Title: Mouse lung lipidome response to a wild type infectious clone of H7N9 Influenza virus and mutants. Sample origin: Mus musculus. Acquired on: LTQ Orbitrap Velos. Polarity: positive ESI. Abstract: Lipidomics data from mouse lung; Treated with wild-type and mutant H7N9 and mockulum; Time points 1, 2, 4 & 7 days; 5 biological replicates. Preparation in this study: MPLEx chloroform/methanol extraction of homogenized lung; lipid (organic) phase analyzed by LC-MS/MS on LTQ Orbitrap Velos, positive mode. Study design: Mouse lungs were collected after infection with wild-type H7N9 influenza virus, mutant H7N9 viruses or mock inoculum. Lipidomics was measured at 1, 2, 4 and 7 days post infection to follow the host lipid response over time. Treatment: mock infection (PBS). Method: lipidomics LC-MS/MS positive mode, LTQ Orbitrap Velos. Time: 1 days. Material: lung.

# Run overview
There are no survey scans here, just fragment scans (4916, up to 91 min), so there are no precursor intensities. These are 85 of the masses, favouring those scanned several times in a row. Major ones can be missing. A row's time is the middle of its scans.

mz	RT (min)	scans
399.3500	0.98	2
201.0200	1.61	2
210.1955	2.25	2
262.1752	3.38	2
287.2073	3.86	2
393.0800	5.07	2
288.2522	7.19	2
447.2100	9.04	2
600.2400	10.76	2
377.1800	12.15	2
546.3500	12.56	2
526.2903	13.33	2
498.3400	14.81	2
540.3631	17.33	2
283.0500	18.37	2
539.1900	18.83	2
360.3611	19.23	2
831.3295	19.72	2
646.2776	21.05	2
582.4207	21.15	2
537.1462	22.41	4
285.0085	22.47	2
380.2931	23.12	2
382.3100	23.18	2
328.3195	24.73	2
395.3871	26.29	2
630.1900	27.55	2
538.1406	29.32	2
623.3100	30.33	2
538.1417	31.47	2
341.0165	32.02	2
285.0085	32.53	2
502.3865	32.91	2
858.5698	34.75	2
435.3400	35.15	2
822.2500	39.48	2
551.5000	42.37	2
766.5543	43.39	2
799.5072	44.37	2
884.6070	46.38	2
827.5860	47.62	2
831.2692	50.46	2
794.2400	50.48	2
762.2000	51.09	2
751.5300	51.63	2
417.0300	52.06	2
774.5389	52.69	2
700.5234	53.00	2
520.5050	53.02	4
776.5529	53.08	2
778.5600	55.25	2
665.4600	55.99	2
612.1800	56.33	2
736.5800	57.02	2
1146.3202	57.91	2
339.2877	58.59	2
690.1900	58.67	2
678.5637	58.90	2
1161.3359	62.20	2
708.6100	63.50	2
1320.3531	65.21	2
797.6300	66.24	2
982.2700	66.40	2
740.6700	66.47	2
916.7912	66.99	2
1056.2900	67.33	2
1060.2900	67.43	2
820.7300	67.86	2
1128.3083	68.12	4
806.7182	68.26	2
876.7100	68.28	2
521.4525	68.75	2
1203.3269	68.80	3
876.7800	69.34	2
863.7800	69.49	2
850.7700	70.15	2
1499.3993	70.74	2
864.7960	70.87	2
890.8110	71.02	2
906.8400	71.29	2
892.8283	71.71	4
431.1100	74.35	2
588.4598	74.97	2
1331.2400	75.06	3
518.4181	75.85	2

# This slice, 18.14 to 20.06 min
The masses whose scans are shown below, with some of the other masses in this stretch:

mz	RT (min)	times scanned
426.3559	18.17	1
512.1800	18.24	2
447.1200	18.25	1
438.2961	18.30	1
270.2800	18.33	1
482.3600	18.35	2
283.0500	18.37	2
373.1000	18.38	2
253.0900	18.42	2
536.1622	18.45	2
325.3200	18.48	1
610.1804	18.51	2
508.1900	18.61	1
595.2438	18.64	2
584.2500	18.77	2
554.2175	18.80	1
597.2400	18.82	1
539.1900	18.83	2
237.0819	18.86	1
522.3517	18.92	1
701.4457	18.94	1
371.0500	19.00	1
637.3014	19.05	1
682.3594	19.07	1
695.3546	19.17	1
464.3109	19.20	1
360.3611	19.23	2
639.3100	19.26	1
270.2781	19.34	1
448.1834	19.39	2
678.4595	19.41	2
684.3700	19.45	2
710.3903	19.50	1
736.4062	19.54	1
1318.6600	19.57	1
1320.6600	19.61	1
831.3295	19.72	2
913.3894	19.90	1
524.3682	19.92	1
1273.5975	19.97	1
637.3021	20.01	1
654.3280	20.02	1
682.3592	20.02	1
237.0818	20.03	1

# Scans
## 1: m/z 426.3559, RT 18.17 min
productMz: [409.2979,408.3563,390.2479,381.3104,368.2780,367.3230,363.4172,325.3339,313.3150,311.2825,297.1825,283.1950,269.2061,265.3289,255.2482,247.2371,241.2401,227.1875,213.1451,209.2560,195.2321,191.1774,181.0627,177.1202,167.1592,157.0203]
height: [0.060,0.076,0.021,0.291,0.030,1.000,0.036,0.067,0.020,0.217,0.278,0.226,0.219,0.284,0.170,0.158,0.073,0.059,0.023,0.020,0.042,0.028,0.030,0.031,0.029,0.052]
Best ion formula, uncertain: C25H48NO4+. A better scan would help confirm this.

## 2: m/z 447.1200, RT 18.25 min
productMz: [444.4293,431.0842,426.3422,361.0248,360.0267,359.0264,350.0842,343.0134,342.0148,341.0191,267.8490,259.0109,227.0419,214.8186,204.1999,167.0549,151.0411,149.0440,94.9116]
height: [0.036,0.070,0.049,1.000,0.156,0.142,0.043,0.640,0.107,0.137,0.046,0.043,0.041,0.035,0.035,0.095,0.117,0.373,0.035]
Tentative formulas, best first: C21H23N2O7S+ 0.39. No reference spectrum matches.

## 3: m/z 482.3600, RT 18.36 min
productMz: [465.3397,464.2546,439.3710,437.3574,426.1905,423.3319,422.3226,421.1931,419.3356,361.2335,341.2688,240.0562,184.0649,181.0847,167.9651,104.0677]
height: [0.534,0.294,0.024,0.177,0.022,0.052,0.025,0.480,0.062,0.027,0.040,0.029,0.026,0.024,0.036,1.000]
Composition C24H53NO6P+; not identified further. A better scan would help confirm this.

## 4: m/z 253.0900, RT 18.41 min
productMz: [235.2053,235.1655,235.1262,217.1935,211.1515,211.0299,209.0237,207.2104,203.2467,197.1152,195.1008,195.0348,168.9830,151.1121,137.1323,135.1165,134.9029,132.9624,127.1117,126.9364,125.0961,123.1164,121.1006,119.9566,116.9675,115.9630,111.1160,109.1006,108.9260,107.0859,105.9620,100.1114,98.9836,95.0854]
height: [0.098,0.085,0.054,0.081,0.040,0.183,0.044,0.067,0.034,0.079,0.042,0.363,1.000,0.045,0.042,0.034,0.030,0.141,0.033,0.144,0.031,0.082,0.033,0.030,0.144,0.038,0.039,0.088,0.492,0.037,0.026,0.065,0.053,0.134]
Low-mass fragments fit 123.1164 C9H15+, 109.1006 C8H13+, 95.0854 C7H11+. Formula: undetermined. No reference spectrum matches.

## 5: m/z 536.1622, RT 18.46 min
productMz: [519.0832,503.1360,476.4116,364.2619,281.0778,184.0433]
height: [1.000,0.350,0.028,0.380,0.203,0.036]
Reads as siloxane background ion. A better scan would help confirm this.

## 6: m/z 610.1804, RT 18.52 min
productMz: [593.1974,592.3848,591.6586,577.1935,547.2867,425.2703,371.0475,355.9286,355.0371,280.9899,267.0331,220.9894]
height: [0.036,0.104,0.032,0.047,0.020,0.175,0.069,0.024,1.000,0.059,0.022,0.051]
Reads as siloxane background ion. A better scan would help confirm this.

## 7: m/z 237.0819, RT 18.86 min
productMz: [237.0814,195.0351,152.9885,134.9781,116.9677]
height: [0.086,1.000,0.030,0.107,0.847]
Reads as inorganic or metal-containing ion.

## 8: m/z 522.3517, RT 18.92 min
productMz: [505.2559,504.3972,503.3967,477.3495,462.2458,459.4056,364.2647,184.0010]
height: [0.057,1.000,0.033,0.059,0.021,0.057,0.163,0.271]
Best ion formula, uncertain: C26H53NO7P+. A better scan would help confirm this. Some main peaks are unassigned, so the spectrum may be mixed.

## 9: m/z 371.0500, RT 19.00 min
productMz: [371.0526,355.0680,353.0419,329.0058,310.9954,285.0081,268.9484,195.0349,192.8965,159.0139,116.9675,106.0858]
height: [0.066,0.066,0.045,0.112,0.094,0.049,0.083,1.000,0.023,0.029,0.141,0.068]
Reads as metal adduct ion. A better scan would help confirm this.

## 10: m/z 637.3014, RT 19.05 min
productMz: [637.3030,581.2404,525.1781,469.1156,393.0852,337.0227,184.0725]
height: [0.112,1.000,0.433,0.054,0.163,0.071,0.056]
Neutral losses: C4H8 to 581.2404. Tentative formulas, best first: C27H50NaO15+ 0.24. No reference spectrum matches.

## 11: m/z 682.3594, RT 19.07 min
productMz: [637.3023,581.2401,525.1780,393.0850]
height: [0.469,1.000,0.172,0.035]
Neutral losses: C2H7N to 637.3023. Tentative formulas, best first: C31H56NO15+ 0.64. Under C31H56NO15+: peaks explained: 637.3023 C29H49O15+, 581.2401 C25H41O15+, 525.1780 C21H33O15+. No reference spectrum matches.

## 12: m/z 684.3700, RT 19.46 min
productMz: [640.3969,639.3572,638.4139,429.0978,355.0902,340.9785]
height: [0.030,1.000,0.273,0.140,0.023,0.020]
Reads as siloxane background ion. A better scan would help confirm this.

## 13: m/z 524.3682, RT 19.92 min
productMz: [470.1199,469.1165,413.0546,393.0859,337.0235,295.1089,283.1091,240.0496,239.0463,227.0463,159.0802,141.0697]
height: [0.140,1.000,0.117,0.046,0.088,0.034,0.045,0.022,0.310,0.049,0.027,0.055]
Composition C26H55NO7P+; not identified further. Some main peaks are unassigned, so the spectrum may be mixed.

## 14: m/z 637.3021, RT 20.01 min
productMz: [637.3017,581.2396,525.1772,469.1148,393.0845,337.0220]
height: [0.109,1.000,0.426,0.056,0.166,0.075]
Neutral losses: C4H8 to 581.2396. Tentative formulas, best first: C29H49O15+ 0.70. The first would be C29H48O15 as [M+H]+. Under C29H49O15+: peaks explained: 581.2396 C25H41O15+, 525.1772 C21H33O15+, 469.1148 C17H25O15+, 393.0845 C11H21O15+. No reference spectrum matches.

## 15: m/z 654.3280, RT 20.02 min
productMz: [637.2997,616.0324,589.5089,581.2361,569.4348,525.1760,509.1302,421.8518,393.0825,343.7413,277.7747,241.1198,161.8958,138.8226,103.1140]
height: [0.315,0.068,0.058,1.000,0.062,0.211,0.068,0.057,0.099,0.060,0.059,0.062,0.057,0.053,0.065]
Best ion formula, uncertain: C33H54NO8P2+. This spectrum alone may not be enough to confirm it. Some main peaks are unassigned, so the spectrum may be mixed.

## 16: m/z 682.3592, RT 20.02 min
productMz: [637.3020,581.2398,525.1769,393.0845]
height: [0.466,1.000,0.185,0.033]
Neutral losses: C2H7N to 637.3020. Tentative formulas, best first: C31H56NO15+ 0.63. Under C31H56NO15+: assigned ions: 637.3020 C29H49O15+, 581.2398 C25H41O15+, 525.1769 C21H33O15+. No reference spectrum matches.

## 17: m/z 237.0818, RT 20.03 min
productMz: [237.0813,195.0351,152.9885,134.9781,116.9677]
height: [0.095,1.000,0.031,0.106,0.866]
Reads as inorganic or metal-containing ion.

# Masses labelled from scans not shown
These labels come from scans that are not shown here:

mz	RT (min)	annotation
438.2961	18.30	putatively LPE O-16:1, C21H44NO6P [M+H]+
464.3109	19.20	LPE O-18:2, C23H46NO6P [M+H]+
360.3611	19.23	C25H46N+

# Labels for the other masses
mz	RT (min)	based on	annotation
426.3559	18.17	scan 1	tentatively C25H48NO4+
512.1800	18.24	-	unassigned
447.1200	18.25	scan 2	unassigned
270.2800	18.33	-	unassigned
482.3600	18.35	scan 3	probably C24H53NO6P+
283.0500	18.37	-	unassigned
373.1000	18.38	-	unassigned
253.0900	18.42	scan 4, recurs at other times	unassigned (perhaps background, or a peak's tail)
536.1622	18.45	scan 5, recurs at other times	probably a siloxane background ion (perhaps background, or a peak's tail)
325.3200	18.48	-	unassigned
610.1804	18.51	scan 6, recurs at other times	probably a siloxane background ion (perhaps background, or a peak's tail)
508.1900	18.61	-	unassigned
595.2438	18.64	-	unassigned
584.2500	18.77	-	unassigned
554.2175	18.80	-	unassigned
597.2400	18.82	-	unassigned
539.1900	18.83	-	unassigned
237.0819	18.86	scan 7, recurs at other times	probably an inorganic or metal-containing ion (perhaps background, or a peak's tail)
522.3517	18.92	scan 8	tentatively C26H53NO7P+ (the spectrum may be mixed)
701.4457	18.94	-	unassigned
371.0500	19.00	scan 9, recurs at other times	probably a metal adduct ion (perhaps background, or a peak's tail)
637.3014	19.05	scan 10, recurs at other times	unassigned (perhaps background, or a peak's tail)
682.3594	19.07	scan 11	unassigned
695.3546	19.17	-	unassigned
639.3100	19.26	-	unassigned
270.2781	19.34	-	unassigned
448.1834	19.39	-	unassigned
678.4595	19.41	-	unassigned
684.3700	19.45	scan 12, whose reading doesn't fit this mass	unassigned
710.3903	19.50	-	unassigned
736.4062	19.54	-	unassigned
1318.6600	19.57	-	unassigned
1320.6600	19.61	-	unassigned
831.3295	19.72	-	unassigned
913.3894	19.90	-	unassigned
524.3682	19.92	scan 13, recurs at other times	probably C26H55NO7P+ (the spectrum may be mixed) (perhaps background, or a peak's tail)
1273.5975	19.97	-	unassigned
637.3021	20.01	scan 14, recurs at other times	unassigned (perhaps background, or a peak's tail)
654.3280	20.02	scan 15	tentatively C33H54NO8P2+ (the spectrum may be mixed)
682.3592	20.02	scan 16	unassigned
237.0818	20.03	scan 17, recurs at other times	probably an inorganic or metal-containing ion (perhaps background, or a peak's tail)